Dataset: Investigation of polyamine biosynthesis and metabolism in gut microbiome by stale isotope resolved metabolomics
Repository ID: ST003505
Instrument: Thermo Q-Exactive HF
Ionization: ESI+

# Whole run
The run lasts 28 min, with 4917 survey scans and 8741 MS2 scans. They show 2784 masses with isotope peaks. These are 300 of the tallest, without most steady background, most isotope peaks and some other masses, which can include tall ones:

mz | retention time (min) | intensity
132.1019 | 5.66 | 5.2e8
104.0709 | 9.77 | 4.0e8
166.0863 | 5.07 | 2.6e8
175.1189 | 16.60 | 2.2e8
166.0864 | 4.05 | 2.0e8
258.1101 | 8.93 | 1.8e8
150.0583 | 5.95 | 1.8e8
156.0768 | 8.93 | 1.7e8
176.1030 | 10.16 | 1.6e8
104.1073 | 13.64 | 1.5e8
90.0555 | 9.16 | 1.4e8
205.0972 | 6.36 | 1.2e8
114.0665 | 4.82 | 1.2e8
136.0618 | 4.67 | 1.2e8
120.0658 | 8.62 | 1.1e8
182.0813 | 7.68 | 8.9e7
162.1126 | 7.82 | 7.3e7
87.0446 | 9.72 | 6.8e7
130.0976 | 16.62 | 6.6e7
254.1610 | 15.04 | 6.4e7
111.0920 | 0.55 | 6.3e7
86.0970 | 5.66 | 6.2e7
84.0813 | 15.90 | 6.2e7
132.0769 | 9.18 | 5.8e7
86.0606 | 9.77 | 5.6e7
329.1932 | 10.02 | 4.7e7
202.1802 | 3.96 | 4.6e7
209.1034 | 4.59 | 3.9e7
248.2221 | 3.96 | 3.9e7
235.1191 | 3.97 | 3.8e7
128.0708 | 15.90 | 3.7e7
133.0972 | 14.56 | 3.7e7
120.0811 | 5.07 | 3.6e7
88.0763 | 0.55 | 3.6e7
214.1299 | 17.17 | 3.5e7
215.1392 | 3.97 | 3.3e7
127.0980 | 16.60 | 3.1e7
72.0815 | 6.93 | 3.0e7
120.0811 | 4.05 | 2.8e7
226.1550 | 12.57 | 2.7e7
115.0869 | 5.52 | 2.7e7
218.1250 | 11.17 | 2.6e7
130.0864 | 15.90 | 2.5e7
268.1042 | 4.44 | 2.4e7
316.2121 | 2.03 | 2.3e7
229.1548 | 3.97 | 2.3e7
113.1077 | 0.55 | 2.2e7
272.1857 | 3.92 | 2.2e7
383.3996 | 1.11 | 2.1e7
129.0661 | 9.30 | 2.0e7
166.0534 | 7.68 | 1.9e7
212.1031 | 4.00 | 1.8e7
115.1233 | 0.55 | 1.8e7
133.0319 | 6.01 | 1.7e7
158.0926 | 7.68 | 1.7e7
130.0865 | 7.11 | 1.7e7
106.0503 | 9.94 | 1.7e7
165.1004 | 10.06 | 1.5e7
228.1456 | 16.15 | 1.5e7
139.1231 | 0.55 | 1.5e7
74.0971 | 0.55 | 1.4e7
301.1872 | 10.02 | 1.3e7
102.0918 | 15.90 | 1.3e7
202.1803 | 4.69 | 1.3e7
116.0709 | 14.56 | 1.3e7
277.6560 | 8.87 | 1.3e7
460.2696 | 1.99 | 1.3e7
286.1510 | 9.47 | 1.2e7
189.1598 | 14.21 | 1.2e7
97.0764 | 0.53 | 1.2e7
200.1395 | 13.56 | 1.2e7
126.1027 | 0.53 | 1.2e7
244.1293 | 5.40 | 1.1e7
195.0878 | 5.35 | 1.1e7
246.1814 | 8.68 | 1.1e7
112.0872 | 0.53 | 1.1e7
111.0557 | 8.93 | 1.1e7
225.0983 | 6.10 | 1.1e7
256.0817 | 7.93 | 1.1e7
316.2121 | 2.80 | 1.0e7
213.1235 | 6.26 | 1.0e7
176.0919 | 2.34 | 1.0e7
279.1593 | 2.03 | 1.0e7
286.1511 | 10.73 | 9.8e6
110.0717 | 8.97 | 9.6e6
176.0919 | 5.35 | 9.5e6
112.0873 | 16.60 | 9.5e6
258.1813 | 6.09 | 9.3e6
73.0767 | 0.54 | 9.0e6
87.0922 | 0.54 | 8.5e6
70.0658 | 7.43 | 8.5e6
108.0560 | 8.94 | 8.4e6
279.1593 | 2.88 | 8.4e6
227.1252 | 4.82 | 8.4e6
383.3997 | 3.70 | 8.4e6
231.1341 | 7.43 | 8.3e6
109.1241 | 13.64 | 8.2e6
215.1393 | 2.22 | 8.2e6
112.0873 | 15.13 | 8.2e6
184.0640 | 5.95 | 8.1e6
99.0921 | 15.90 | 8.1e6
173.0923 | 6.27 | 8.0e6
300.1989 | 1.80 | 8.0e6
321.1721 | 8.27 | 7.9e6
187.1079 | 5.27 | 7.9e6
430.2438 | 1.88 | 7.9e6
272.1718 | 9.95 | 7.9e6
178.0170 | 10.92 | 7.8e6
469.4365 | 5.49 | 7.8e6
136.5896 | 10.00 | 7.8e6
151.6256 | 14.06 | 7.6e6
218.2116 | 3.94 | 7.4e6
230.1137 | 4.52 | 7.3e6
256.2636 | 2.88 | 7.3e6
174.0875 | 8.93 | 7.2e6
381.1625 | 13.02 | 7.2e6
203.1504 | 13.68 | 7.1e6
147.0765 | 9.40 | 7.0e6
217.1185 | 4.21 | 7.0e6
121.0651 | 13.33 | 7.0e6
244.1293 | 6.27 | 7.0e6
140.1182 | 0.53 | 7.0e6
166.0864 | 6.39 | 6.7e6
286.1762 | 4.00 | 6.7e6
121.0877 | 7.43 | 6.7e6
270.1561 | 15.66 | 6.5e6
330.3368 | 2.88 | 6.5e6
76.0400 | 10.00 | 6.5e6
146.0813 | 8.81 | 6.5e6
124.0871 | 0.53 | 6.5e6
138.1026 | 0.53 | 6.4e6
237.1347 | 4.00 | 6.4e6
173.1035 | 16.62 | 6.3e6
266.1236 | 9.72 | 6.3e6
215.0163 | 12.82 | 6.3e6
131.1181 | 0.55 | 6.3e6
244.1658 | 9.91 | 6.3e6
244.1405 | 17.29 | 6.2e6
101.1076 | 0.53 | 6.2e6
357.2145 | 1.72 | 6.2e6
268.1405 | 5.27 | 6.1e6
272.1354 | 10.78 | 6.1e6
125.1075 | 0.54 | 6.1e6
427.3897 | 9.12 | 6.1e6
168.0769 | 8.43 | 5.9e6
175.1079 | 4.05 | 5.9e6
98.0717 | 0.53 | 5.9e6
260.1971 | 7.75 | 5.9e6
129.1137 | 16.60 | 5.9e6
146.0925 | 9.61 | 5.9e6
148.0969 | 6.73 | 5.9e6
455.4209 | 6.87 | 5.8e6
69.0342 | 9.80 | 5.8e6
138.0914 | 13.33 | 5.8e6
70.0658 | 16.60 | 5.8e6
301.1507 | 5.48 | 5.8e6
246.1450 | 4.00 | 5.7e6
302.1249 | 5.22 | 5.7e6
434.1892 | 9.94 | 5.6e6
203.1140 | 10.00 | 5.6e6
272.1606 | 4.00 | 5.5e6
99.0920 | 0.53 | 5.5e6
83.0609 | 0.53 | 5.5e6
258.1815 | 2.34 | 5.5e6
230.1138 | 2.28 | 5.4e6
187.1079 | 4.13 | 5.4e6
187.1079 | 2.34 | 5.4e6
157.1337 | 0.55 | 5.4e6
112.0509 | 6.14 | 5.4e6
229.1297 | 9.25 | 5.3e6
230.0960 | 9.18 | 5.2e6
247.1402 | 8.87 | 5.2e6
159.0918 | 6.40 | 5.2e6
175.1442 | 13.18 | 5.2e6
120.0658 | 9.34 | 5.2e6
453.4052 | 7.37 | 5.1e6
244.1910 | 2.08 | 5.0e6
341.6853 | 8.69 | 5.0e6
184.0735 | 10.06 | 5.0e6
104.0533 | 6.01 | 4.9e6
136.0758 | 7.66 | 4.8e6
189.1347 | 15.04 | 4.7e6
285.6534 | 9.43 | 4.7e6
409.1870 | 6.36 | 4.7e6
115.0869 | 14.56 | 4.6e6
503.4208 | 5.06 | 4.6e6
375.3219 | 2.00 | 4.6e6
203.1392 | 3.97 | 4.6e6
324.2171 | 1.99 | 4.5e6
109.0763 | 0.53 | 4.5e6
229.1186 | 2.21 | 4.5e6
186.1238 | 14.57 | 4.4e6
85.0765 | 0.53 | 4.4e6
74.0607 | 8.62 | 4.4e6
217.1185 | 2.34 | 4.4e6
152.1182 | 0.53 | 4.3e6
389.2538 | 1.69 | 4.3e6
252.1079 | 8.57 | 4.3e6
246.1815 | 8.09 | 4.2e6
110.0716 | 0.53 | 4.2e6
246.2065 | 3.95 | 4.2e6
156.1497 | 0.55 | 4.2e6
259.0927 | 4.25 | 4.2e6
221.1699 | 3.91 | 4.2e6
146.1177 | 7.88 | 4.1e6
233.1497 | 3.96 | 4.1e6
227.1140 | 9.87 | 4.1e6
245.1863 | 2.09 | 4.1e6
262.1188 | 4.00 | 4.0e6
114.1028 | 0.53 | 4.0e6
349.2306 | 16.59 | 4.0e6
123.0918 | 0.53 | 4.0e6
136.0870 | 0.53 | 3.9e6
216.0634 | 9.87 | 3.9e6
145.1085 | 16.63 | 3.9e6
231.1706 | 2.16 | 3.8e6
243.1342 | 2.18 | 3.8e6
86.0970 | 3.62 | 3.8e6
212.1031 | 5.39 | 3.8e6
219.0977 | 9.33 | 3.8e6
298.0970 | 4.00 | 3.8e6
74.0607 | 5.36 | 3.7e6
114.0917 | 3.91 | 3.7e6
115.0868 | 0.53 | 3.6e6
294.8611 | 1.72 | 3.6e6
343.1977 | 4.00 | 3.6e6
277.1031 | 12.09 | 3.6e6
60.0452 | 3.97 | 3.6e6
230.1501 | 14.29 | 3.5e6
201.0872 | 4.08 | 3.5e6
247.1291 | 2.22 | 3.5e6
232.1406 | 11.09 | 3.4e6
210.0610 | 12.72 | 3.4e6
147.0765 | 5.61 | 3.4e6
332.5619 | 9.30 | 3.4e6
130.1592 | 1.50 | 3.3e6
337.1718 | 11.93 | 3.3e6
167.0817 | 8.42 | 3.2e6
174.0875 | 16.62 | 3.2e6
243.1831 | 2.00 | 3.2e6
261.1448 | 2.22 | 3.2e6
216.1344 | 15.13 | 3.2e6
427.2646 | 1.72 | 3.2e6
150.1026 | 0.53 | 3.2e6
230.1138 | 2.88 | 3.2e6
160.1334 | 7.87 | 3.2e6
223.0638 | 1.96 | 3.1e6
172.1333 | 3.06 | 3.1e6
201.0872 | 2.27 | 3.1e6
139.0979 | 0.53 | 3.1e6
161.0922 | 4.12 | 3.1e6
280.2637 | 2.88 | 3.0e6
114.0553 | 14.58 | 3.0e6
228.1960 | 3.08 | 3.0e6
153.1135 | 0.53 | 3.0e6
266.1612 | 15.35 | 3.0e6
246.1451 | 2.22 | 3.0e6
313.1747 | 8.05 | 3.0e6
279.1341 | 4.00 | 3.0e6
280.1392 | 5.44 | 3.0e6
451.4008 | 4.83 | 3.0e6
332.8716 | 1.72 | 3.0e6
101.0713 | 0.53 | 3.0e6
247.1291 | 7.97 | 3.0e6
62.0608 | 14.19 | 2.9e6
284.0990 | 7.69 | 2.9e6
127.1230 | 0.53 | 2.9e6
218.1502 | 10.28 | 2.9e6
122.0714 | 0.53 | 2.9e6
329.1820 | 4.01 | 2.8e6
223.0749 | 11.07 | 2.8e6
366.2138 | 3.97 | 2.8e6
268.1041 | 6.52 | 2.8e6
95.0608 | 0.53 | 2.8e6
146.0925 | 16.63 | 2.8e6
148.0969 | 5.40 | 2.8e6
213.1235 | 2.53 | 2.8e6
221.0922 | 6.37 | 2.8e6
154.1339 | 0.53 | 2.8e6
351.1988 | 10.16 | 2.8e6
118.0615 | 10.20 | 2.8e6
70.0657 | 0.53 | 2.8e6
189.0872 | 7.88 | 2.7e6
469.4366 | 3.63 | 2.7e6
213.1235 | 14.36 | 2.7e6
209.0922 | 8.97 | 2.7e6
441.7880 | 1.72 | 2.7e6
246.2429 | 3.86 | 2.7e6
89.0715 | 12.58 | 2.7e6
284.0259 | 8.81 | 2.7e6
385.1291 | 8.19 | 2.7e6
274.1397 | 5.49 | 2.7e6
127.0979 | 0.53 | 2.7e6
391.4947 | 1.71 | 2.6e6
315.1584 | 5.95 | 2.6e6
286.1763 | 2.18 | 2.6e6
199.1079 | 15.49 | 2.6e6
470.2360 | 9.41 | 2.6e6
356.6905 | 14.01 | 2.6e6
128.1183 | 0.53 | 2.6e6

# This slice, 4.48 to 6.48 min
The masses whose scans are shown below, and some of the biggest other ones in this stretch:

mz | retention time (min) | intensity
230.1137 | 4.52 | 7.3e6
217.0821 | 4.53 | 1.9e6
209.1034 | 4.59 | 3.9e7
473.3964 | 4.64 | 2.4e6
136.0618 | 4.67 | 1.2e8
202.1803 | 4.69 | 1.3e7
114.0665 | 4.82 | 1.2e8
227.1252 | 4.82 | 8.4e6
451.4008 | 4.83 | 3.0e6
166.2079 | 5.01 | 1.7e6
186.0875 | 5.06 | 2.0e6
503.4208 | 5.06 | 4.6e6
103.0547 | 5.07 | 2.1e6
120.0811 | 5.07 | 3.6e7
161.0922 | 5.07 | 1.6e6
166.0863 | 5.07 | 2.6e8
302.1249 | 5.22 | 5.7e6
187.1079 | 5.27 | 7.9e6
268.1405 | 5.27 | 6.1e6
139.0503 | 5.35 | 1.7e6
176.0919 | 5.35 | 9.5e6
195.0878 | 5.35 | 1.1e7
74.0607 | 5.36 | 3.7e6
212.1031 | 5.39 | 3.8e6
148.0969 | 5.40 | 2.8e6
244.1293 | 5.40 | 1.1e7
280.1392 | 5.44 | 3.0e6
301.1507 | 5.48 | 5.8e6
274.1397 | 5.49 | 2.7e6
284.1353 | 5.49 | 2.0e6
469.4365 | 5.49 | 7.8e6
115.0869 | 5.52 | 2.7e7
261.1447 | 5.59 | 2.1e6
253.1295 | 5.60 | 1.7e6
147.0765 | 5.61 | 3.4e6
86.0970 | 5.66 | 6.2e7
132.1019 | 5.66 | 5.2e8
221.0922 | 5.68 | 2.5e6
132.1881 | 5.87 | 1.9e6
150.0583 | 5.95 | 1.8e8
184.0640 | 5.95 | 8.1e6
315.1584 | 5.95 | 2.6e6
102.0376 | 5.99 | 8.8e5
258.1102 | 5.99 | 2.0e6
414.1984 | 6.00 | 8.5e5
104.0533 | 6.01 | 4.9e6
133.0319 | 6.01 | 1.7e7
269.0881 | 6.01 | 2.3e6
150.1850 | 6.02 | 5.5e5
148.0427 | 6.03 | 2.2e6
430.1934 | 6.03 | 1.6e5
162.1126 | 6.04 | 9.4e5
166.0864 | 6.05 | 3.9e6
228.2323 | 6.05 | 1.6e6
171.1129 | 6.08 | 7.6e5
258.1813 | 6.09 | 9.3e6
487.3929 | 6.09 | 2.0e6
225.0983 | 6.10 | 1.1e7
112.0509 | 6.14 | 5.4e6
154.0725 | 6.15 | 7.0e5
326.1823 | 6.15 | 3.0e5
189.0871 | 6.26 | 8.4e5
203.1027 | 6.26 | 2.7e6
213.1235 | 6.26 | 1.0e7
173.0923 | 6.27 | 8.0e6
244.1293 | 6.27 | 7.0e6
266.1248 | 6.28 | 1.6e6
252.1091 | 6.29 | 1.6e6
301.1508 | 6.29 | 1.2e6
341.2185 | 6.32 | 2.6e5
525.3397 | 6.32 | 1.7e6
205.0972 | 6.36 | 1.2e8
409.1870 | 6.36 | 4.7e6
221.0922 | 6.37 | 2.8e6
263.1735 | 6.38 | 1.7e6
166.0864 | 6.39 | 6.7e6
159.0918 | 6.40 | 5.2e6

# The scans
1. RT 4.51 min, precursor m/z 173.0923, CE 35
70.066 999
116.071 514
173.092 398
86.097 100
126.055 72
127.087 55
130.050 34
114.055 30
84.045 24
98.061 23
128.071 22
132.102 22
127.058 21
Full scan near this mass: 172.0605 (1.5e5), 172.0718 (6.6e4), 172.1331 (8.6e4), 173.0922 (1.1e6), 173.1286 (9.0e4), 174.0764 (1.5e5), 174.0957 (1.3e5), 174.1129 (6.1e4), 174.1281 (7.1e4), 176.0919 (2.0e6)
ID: Glycyl-L-proline, NCC(=O)N1CCCC1C(=O)O or a close isomer (C7H12N2O3, [M+H]+).
Peak assignments: 173.092 = C7H13N2O3+ precursor; 127.087 = C6H11N2O+; 126.055 = C6H8NO2+; 116.071 = C5H10NO2+; 86.097 = C5H12N+; 70.066 = C4H8N+

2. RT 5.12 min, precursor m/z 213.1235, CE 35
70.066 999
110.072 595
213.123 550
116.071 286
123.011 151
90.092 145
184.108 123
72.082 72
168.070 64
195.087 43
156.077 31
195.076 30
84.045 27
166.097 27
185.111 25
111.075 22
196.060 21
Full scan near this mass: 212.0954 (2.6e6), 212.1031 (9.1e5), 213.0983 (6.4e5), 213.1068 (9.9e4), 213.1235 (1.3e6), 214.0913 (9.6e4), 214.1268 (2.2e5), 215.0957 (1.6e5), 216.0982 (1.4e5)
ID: Ion C10H17N2O3+, likely [M+H]+ of C10H16N2O3; structure open. Likely class: Carboxylic acids and derivatives.
Peak assignments: 213.123 = C10H17N2O3+ precursor; 116.071 = C5H10NO2+; 90.092 = C4H12NO+; 72.082 = C4H10N+; 70.066 = C4H8N+
Candidates for C10H16N2O3 [M+H]+, with the chance of each: Pro-Pro, O=C(O)C1CCCN1C(=O)C1CCCN1 44%; none of these 56%

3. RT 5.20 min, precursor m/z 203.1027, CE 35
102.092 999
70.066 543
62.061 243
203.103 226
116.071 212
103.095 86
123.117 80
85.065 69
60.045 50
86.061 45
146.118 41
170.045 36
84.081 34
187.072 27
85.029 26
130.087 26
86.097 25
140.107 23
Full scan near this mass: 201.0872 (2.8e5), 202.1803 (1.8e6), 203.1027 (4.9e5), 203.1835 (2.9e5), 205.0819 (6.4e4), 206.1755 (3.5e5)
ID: Ion C8H15N2O4+, likely [M+H]+ of C8H14N2O4; structure open.
Peak assignments: 203.103 = C8H15N2O4+ precursor; 116.071 = C5H10NO2+; 102.092 = C5H12NO+; 86.061 = C4H8NO+; 85.065 = C5H9O+; 70.066 = C4H8N+; 62.061 = C2H8NO+; 60.045 = C2H6NO+
Candidates for C8H14N2O4 [M+H]+, with the chance of each: Ser-Pro, NC(CO)C(=O)N1CCCC1C(=O)O 41%; none of these 59%

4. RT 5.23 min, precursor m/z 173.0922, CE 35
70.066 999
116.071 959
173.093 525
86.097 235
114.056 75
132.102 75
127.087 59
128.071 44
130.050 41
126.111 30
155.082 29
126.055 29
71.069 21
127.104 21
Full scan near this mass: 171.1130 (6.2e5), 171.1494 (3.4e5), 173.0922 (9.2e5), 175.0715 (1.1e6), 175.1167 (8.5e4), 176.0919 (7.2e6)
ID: Glycyl-L-proline, NCC(=O)N1CCCC1C(=O)O or a close isomer (C7H12N2O3, [M+H]+).
Peak assignments: 173.093 = C7H13N2O3+ precursor; 130.050 = C5H8NO3+; 128.071 = C6H10NO2+; 127.087 = C6H11N2O+; 116.071 = C5H10NO2+; 114.056 = C5H8NO2+; 86.097 = C5H12N+; 70.066 = C4H8N+

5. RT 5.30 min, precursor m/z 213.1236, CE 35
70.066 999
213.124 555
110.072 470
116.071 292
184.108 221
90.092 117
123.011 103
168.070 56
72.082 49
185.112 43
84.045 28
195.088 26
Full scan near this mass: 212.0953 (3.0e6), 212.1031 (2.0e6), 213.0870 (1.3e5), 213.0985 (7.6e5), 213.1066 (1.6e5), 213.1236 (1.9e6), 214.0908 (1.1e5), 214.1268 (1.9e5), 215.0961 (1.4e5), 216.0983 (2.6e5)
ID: Ion C10H17N2O3+, likely [M+H]+ of C10H16N2O3; structure open.
Peak assignments: 213.124 = C10H17N2O3+ precursor; 116.071 = C5H10NO2+; 90.092 = C4H12NO+; 72.082 = C4H10N+; 70.066 = C4H8N+
Candidates for C10H16N2O3 [M+H]+, with the chance of each: Pro-Pro, O=C(O)C1CCCN1C(=O)C1CCCN1 44%; none of these 56%

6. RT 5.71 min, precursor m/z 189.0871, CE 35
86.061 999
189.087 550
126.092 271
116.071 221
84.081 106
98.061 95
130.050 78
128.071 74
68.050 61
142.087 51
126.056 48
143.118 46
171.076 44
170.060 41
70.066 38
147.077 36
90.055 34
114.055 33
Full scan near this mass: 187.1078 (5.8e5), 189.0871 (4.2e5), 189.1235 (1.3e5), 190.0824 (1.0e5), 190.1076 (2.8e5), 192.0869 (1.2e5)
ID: Ion formula C7H13N2O4+; adduct and structure open. Likely class: Carboxylic acids and derivatives.
Peak assignments: 189.087 = C7H13N2O4+ precursor; 171.076 = C7H11N2O3+; 130.050 = C5H8NO3+; 128.071 = C6H10NO2+; 126.056 = C6H8NO2+; 116.071 = C5H10NO2+; 98.061 = C5H8NO+; 86.061 = C4H8NO+; 84.081 = C5H10N+; 68.050 = C4H6N+

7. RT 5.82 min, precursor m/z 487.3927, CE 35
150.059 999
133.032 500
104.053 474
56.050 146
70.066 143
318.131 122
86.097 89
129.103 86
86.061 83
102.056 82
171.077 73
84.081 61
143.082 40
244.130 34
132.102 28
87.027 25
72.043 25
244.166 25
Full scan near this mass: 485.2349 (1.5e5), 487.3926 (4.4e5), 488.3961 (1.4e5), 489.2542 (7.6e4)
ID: Formula C27H54N2O3S ([M+H]+), rings plus double bonds: 2. No structure assigned.
Peak assignments: 171.077 = C7H11N2O3+; 150.059 = C5H12NO2S+; 143.082 = C6H11N2O2+; 133.032 = C5H9O2S+; 129.103 = C6H13N2O+; 104.053 = C4H10NS+; 102.056 = C4H8NO2+; 86.097 = C5H12N+; 86.061 = C4H8NO+; 84.081 = C5H10N+; 70.066 = C4H8N+; 56.050 = C3H6N+

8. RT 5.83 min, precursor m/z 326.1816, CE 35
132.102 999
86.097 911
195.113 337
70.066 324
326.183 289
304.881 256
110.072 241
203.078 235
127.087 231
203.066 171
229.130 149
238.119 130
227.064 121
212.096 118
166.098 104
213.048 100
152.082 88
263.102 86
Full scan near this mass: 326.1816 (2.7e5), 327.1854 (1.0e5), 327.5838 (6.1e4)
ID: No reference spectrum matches. No confident formula. Small ions: 166.098 C8H12N3O+, 152.082 C7H10N3O+, 132.102 C6H14NO2+, 127.087 C6H11N2O+, 110.072 C5H8N3+, 86.097 C5H12N+. Often a marker: 110.072 (histidine immonium), 86.097 (leucine or isoleucine immonium); isomers are possible.

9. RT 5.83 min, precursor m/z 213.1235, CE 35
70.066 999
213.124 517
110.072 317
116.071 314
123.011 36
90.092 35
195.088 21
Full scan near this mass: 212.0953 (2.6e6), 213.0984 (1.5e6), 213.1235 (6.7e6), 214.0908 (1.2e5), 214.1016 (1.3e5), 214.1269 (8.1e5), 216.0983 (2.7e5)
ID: Ion C10H17N2O3+, likely [M+H]+ of C10H16N2O3; structure open.
Peak assignments: 213.124 = C10H17N2O3+ precursor; 116.071 = C5H10NO2+; 70.066 = C4H8N+
Candidates for C10H16N2O3 [M+H]+, with the chance of each: Pro-Pro, O=C(O)C1CCCN1C(=O)C1CCCN1 44%; none of these 56%

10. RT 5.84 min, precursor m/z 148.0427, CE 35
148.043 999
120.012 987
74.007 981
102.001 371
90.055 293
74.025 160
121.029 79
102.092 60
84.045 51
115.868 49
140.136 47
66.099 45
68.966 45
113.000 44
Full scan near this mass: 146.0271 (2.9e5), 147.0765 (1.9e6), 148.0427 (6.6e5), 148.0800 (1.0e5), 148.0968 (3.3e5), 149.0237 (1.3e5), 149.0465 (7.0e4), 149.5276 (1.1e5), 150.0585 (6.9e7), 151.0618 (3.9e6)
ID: Ion formula C5H10NO2S+; adduct and structure open. Likely class: Carboxylic acids and derivatives.
Peak assignments: 148.043 = C5H10NO2S+ precursor; 120.012 = C3H6NO2S+; 102.001 = C3H4NOS+; 90.055 = C3H8NO2+; 84.045 = C4H6NO+; 74.025 = C2H4NO2+; 74.007 = C2H4NS+

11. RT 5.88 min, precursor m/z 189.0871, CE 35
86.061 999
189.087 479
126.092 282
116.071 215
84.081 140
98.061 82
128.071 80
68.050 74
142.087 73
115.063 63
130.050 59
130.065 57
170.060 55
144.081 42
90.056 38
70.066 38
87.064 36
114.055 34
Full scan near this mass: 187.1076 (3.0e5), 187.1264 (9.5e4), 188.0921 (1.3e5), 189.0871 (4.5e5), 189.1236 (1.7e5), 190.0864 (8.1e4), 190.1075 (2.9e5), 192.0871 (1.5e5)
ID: Ion formula C7H13N2O4+; adduct and structure open. May be an in-source fragment.
Peak assignments: 189.087 = C7H13N2O4+ precursor; 130.050 = C5H8NO3+; 128.071 = C6H10NO2+; 116.071 = C5H10NO2+; 98.061 = C5H8NO+; 86.061 = C4H8NO+; 84.081 = C5H10N+; 68.050 = C4H6N+

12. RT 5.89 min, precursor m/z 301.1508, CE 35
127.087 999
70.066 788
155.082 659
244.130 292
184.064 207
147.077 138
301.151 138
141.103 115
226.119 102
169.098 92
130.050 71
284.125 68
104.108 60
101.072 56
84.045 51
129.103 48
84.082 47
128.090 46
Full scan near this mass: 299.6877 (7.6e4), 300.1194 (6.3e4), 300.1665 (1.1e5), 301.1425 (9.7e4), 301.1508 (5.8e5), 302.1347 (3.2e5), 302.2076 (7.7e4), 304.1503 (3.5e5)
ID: Ion formula C12H21N4O5+; adduct and structure open.
Peak assignments: 301.151 = C12H21N4O5+ precursor; 284.125 = C12H18N3O5+; 244.130 = C10H18N3O4+; 226.119 = C10H16N3O3+; 184.064 = C11H8N2O+•; 169.098 = C8H13N2O2+; 155.082 = C7H11N2O2+; 147.077 = C5H11N2O3+; 141.103 = C7H13N2O+; 130.050 = C5H8NO3+; 129.103 = C6H13N2O+; 127.087 = C6H11N2O+; 104.108 = C5H14NO+; 101.072 = C4H9N2O+; 84.082 = C5H10N+; 84.045 = C4H6NO+; 70.066 = C4H8N+

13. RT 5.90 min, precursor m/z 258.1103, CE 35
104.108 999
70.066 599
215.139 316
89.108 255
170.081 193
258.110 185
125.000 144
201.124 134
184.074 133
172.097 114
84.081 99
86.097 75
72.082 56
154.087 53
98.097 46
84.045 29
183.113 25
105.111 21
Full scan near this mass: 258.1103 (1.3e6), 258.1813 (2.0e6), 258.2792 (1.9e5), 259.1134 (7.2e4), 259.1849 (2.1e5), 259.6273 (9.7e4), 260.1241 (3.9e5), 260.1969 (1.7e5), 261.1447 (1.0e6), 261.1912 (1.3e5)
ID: Ion formula C8H21NO6P+; adduct and structure open.
Peak assignments: 258.110 = C8H21NO6P+ precursor; 184.074 = C5H15NO4P+; 172.097 = C8H14NO3+; 170.081 = C8H12NO3+; 154.087 = C8H12NO2+; 125.000 = C2H6O4P+; 104.108 = C5H14NO+; 98.097 = C6H12N+; 86.097 = C5H12N+; 84.081 = C5H10N+; 72.082 = C4H10N+; 70.066 = C4H8N+

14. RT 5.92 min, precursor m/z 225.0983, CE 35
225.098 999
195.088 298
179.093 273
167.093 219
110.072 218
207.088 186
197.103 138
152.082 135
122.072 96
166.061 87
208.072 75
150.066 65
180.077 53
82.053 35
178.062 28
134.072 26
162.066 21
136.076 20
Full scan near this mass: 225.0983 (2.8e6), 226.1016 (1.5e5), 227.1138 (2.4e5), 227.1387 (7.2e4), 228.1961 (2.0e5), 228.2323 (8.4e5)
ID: Ion C9H13N4O3+, likely [M+H]+ of C9H12N4O3; structure open. Likely class: Carboxylic acids and derivatives.
Peak assignments: 225.098 = C9H13N4O3+ precursor; 208.072 = C9H10N3O3+; 207.088 = C9H11N4O2+; 197.103 = C8H13N4O2+; 195.088 = C8H11N4O2+; 180.077 = C8H10N3O2+; 179.093 = C8H11N4O+; 178.062 = C8H8N3O2+; 167.093 = C7H11N4O+; 166.061 = C7H8N3O2+; 162.066 = C8H8N3O+; 152.082 = C7H10N3O+; 150.066 = C7H8N3O+; 136.076 = C8H10NO+; 134.072 = C7H8N3+; 122.072 = C6H8N3+; 110.072 = C5H8N3+
Candidates for C9H12N4O3 [M+H]+, with the chance of each: O=C1NC(Cc2cnc[nH]2)C(=O)NC1CO (in silico) 15%; none of these 85%

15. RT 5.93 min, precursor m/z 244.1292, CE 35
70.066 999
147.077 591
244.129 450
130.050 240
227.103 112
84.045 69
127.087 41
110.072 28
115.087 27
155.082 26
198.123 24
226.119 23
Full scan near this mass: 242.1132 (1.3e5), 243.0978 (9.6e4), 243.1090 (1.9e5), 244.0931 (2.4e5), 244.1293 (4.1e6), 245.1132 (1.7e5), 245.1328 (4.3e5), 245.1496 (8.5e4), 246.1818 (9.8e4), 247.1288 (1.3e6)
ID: Ion formula C10H18N3O4+; adduct and structure open. May be an in-source fragment.
Peak assignments: 244.129 = C10H18N3O4+ precursor; 227.103 = C10H15N2O4+; 147.077 = C5H11N2O3+; 130.050 = C5H8NO3+; 127.087 = C6H11N2O+; 84.045 = C4H6NO+; 70.066 = C4H8N+

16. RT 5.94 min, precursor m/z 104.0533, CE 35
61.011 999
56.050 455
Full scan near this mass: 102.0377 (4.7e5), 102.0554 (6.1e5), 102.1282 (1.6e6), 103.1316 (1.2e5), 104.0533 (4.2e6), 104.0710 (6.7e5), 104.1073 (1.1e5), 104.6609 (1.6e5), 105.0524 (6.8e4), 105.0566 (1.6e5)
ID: Ion formula C4H10NS+; adduct and structure open. May be an in-source fragment.
Peak assignments: 61.011 = C2H5S+; 56.050 = C3H6N+

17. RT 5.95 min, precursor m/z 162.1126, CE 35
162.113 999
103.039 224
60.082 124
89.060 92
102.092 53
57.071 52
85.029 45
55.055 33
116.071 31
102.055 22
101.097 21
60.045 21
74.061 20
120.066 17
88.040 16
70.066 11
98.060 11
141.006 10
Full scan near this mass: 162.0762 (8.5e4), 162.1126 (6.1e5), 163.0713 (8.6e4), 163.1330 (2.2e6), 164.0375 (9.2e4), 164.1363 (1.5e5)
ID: Ion formula C7H16NO3+; adduct and structure open. Likely class: Organonitrogen compounds.
Peak assignments: 162.113 = C7H16NO3+ precursor; 120.066 = C4H10NO3+; 116.071 = C5H10NO2+; 103.039 = C4H7O3+; 102.092 = C5H12NO+; 102.055 = C4H8NO2+; 101.097 = C6H13O+; 98.060 = C5H8NO+; 89.060 = C4H9O2+; 88.040 = C3H6NO2+; 85.029 = C4H5O2+; 74.061 = C3H8NO+; 70.066 = C4H8N+; 60.082 = C3H10N+; 60.045 = C2H6NO+; 57.071 = C4H9+; 55.055 = C4H7+

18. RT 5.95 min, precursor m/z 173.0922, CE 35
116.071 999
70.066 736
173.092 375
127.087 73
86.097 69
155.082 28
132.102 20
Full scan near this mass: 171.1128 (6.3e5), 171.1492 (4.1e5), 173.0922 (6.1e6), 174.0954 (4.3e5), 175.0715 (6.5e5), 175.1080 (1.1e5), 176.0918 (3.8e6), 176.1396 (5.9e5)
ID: Glycyl-L-proline, NCC(=O)N1CCCC1C(=O)O or a close isomer (C7H12N2O3, [M+H]+).
Peak assignments: 173.092 = C7H13N2O3+ precursor; 127.087 = C6H11N2O+; 116.071 = C5H10NO2+; 86.097 = C5H12N+; 70.066 = C4H8N+

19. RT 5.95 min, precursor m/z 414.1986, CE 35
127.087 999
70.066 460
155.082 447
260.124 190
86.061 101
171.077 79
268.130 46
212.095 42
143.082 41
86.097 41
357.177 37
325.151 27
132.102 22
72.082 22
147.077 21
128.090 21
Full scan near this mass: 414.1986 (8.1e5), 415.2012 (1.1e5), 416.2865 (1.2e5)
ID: Ion C17H28N5O7+, likely [M+H]+ of C17H27N5O7; structure open.
Peak assignments: 268.130 = C12H18N3O4+; 260.124 = C10H18N3O5+; 171.077 = C7H11N2O3+; 155.082 = C7H11N2O2+; 143.082 = C6H11N2O2+; 127.087 = C6H11N2O+; 86.097 = C5H12N+; 86.061 = C4H8NO+; 70.066 = C4H8N+
Candidates for C17H27N5O7 [M+H]+, with the chance of each: CC(NC(=O)CNC(=O)C1CC(O)CN1C(=O)C1CCCN1C(=O)CN)C(=O)O (in silico) 14%; none of these 86%

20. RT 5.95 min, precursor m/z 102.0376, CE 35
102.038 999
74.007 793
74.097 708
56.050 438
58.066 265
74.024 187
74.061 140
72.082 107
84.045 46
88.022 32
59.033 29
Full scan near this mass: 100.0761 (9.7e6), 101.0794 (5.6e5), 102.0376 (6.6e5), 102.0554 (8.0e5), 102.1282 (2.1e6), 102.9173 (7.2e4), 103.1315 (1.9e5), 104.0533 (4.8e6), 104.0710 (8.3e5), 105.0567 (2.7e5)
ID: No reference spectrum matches. No confident formula. Neutral losses: C2H4 to 74.007. The spectrum may be mixed.

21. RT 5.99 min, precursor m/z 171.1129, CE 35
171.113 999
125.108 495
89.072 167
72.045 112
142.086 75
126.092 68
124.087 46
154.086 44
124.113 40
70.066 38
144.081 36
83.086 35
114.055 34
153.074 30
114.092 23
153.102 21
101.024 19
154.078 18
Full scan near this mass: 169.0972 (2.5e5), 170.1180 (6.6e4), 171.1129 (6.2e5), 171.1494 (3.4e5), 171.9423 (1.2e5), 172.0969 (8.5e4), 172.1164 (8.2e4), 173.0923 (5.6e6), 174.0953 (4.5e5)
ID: Ion C8H15N2O2+, likely [M+H]+ of C8H14N2O2; structure open.
Peak assignments: 171.113 = C8H15N2O2+ precursor; 154.086 = C8H12NO2+; 153.102 = C8H13N2O+; 142.086 = C7H12NO2+; 126.092 = C7H12NO+; 125.108 = C7H13N2+; 114.092 = C6H12NO+; 114.055 = C5H8NO2+; 89.072 = C3H9N2O+; 83.086 = C6H11+; 72.045 = C3H6NO+; 70.066 = C4H8N+

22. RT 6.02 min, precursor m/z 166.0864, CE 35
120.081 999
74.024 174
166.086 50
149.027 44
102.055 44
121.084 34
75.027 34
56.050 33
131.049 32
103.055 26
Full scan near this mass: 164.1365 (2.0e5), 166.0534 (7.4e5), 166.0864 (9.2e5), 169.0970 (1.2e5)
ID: Likely Phenylalanine, NC(Cc1ccccc1)C(=O)O (C9H11NO2, [M+H]+). Likely class: Carboxylic acids and derivatives.
Peak assignments: 166.086 = C9H12NO2+ precursor; 120.081 = C8H10N+ phenylalanine immonium; 102.055 = C4H8NO2+; 74.024 = C2H4NO2+
Candidates for C9H11NO2 [M+H]+, with the chance of each: Phenylalanine, NC(Cc1ccccc1)C(=O)O 87%; none of these 13%

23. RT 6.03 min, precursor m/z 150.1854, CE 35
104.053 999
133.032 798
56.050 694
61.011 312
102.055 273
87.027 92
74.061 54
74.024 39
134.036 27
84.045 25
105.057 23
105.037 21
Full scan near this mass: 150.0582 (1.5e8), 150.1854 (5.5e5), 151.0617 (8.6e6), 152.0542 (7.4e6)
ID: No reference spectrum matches. No confident formula. The spectrum may be mixed.

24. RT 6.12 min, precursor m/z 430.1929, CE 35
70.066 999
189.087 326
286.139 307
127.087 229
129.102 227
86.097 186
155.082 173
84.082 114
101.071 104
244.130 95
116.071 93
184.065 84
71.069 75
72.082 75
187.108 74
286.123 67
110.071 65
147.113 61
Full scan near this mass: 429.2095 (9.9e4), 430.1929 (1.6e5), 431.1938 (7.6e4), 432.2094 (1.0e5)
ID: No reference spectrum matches. No confident formula. Small ions: 155.082 C7H11N2O2+, 147.113 C6H15N2O2+, 129.102 C6H13N2O+, 127.087 C6H11N2O+, 116.071 C5H10NO2+, 110.071 C5H8N3+, 101.071 C4H9N2O+, 86.097 C5H12N+, 84.082 C5H10N+, 72.082 C4H10N+, 70.066 C4H8N+. Often a marker: 86.097 (leucine or isoleucine immonium), 70.066 (proline immonium); isomers are possible.

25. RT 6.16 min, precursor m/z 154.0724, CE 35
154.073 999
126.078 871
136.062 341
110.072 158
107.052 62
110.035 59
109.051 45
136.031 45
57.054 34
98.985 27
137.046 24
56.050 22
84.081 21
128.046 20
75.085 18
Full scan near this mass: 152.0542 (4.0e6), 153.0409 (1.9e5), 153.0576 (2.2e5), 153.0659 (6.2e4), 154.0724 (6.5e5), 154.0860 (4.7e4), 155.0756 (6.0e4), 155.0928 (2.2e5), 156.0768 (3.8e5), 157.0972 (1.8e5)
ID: [M+H]+ of C5H7N5O; best candidate, uncertain: Nc1ncnc(N)c1NC=O. Likely class: Diazines.
Peak assignments: 154.073 = C5H8N5O+ precursor; 136.062 = C5H6N5+; 110.035 = C4H4N3O+; 109.051 = C4H5N4+
Candidates for C5H7N5O [M+H]+, with the chance of each: Nc1ncnc(N)c1NC=O 65%; none of these 35%

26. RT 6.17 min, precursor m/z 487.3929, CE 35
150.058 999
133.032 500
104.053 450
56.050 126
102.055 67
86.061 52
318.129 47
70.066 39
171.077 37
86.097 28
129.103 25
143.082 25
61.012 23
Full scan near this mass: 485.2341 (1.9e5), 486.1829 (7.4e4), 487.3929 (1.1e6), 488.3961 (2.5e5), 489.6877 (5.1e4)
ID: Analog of Met-C23:0 (CCCCCCCCCCCCCCCCCCCCCCC(=O)NC(CCSC)C(=O)O); mass difference +0.9952, +N -CH. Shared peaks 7, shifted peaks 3. Ion C27H55N2O3S+, neutral C27H54N2O3S. The scaffold is a hypothesis.
Peak assignments: 150.058 = C5H12NO2S+; 133.032 = C5H9O2S+; 104.053 = C4H10NS+; 102.055 = C4H8NO2+; 86.097 = C5H12N+; 70.066 = C4H8N+; 61.012 = C2H5S+; 56.050 = C3H6N+

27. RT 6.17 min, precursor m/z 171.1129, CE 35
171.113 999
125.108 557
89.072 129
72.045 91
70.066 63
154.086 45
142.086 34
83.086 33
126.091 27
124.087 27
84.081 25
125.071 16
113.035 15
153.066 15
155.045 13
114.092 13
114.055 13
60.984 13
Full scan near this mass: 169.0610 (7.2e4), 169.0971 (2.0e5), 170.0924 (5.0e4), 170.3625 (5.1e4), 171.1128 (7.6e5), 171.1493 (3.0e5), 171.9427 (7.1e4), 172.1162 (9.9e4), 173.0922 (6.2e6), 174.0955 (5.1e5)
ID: Ion C8H15N2O2+, likely [M+H]+ of C8H14N2O2; structure open. Likely class: Carboxylic acids and derivatives.
Peak assignments: 171.113 = C8H15N2O2+ precursor; 154.086 = C8H12NO2+; 142.086 = C7H12NO2+; 126.091 = C7H12NO+; 125.108 = C7H13N2+; 89.072 = C3H9N2O+; 84.081 = C5H10N+; 83.086 = C6H11+; 72.045 = C3H6NO+; 70.066 = C4H8N+

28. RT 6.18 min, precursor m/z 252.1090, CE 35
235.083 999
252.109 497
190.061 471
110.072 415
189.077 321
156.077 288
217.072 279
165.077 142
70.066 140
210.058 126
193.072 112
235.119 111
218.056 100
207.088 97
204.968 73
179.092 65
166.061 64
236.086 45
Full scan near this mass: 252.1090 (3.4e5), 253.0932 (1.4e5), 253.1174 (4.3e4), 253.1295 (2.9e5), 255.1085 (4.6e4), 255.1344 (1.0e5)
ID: Ion C10H14N5O3+, likely [M+H]+ of C10H13N5O3; structure open. Likely class: Carboxylic acids and derivatives.
Peak assignments: 252.109 = C10H14N5O3+ precursor; 235.083 = C10H11N4O3+; 217.072 = C10H9N4O2+; 207.088 = C9H11N4O2+; 193.072 = C8H9N4O2+; 190.061 = C9H8N3O2+; 189.077 = C9H9N4O+; 166.061 = C7H8N3O2+; 165.077 = C7H9N4O+; 156.077 = C6H10N3O2+; 110.072 = C5H8N3+; 70.066 = C4H8N+
Candidates, with the chance of each: NC(=O)CC1NC(=O)C(Cc2cnc[nH]2)NC1=O as [M+H]+ (in silico) 20%; Asparaginyl-Histidine, NC(=O)CC(N)C(=O)NC(Cc1c[nH]cn1)C(=O)O as [M+H-H2O]+ 4%; none of these 76%

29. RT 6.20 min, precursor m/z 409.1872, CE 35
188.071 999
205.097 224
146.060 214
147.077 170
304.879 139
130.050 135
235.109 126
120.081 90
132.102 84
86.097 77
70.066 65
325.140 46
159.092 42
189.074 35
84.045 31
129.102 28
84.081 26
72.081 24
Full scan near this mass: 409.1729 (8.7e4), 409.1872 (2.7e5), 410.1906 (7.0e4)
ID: Ion formula C22H25N4O4+; adduct and structure open.
Peak assignments: 235.109 = C12H15N2O3+; 205.097 = C11H13N2O2+; 188.071 = C11H10NO2+; 159.092 = C10H11N2+; 147.077 = C5H11N2O3+; 146.060 = C9H8NO+; 132.102 = C6H14NO2+; 130.050 = C5H8NO3+; 120.081 = C8H10N+; 86.097 = C5H12N+; 70.066 = C4H8N+
Candidates for C22H24N4O4 [M+H]+, with the chance of each: NCC(=O)NC(Cc1ccccc1)C(=O)NC(Cc1c[nH]c2ccccc12)C(=O)O 33%; NC(Cc1ccccc1)C(=O)NCC(=O)NC(Cc1c[nH]c2ccccc12)C(=O)O 9%; none of these 58%

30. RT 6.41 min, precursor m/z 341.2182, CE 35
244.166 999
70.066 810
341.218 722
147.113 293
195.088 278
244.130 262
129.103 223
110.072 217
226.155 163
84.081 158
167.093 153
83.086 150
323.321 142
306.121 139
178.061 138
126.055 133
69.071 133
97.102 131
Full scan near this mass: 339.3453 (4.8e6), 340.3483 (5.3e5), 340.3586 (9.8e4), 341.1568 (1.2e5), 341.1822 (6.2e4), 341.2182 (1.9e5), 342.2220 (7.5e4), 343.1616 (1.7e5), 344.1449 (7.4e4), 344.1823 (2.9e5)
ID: [M+H]+ of C16H28N4O4; probably prolylprolyllysine, NCCCCC(NC(=O)C1CCCN1C(=O)C1CCCN1)C(=O)O or a near isomer.
Peak assignments: 341.218 = C16H29N4O4+ precursor; 244.166 = C11H22N3O3+; 244.130 = C10H18N3O4+; 226.155 = C11H20N3O2+; 195.088 = C8H11N4O2+; 178.061 = C8H8N3O2+; 167.093 = C7H11N4O+; 147.113 = C6H15N2O2+; 129.103 = C6H13N2O+; 126.055 = C6H8NO2+; 110.072 = C5H8N3+; 97.102 = C7H13+; 84.081 = C5H10N+; 83.086 = C6H11+; 70.066 = C4H8N+; 69.071 = C5H9+
Candidates for C16H28N4O4 [M+H]+, with the chance of each: prolylprolyllysine, NCCCCC(NC(=O)C1CCCN1C(=O)C1CCCN1)C(=O)O 33%; none of these 67%

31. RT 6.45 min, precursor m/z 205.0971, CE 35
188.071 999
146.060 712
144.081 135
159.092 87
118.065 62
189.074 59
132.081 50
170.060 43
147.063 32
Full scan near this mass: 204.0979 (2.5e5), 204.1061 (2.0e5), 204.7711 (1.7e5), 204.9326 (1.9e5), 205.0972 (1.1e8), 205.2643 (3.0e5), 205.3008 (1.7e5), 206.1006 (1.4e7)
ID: Tryptophan, C11H12N2O2, [M+H]+, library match (level 2). SMILES NC(Cc1c[nH]c2ccccc12)C(=O)O The isomer O=C(O)CNCc1c[nH]c2ccccc12 fits about as well.
Peak assignments: 188.071 = C11H10NO2+; 170.060 = C11H8NO+; 159.092 = C10H11N2+; 146.060 = C9H8NO+; 144.081 = C10H10N+; 132.081 = C9H10N+; 118.065 = C8H8N+

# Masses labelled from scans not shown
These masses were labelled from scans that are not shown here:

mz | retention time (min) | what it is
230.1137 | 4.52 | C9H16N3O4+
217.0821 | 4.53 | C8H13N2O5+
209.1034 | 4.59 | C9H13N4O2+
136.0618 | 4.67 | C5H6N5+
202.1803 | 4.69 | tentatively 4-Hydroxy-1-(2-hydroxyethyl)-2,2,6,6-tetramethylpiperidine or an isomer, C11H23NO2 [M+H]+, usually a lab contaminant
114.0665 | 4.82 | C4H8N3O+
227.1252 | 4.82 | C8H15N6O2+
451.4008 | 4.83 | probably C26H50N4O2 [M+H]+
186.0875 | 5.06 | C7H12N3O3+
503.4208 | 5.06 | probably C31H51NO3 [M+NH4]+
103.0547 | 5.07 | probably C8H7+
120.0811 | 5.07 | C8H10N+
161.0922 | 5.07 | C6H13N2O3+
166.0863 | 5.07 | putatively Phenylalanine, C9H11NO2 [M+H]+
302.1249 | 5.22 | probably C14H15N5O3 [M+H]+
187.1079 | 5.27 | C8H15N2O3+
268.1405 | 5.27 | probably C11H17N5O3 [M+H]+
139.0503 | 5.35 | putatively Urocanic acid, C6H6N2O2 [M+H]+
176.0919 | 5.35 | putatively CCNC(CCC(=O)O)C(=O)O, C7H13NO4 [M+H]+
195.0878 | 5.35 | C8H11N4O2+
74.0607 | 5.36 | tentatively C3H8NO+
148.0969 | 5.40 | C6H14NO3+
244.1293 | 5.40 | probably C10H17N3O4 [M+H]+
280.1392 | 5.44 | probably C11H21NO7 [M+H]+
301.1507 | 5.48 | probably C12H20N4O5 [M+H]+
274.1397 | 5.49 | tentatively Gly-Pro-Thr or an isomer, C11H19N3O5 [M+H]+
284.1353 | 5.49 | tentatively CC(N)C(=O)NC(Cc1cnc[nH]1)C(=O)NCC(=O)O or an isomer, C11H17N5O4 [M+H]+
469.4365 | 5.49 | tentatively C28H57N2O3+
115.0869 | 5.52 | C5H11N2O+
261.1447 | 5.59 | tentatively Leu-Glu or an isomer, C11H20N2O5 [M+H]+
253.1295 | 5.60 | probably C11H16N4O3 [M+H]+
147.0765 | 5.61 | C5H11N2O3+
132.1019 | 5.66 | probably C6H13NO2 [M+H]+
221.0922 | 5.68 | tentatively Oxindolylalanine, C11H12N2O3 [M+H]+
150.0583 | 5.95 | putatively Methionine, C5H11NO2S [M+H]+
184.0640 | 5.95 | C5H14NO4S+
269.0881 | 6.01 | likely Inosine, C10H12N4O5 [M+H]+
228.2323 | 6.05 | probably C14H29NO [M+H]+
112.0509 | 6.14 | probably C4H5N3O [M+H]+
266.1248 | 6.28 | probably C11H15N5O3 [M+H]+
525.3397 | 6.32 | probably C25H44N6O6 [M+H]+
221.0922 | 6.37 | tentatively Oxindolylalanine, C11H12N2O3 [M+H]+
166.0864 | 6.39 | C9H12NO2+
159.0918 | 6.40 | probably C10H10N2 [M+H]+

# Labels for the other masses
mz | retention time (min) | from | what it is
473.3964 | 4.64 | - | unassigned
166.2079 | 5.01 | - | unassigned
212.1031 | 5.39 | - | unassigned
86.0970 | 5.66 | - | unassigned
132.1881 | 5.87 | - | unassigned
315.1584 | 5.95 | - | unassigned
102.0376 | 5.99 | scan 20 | unassigned
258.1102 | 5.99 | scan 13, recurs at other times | C8H21NO6P+ (perhaps background, or a peak's tail)
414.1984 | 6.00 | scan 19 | probably C17H27N5O7 [M+H]+
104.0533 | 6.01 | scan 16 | C4H10NS+
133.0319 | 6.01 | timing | probably [M+H-NH3]+ of the molecule that gives 150.0583 (putatively Methionine)
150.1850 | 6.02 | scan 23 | unassigned
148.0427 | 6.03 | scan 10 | C5H10NO2S+
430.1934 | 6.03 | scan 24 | unassigned
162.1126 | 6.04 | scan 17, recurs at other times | C7H16NO3+ (perhaps background, or a peak's tail)
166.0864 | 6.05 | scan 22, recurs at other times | likely Phenylalanine, C9H11NO2 [M+H]+ (perhaps background, or a peak's tail)
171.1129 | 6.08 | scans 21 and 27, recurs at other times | probably C8H14N2O2 [M+H]+ (perhaps background, or a peak's tail)
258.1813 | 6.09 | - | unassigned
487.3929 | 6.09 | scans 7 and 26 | probably C27H54N2O3S [M+H]+
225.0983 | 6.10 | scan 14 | probably C9H12N4O3 [M+H]+
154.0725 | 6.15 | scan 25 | tentatively Nc1ncnc(N)c1NC=O, C5H7N5O [M+H]+
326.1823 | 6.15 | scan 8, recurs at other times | unassigned (perhaps background, or a peak's tail)
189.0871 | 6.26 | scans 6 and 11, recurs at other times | C7H13N2O4+ (perhaps background, or a peak's tail)
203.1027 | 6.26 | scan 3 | probably C8H14N2O4 [M+H]+
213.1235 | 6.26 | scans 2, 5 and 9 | probably C10H16N2O3 [M+H]+
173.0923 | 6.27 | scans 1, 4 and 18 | Glycyl-L-proline or an isomer, C7H12N2O3 [M+H]+
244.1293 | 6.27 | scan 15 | C10H18N3O4+
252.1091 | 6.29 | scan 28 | probably C10H13N5O3 [M+H]+
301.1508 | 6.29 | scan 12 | C12H21N4O5+
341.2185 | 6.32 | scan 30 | likely prolylprolyllysine or an isomer, C16H28N4O4 [M+H]+
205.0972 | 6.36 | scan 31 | putatively Tryptophan or an isomer, C11H12N2O2 [M+H]+
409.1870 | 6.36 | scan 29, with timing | probably [2M+H]+ of the molecule that gives 205.0972 (putatively Tryptophan or an isomer)
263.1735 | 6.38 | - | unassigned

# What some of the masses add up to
- At 5.95 min, 2 masses probably come from one molecule, putatively Methionine (C5H11NO2S): 150.0583 [M+H]+ and 133.0319 [M+H-NH3]+.
- At 6.36 min, 2 masses probably come from one molecule, putatively Tryptophan or an isomer (C11H12N2O2): 205.0972 [M+H]+ and 409.1870 [2M+H]+.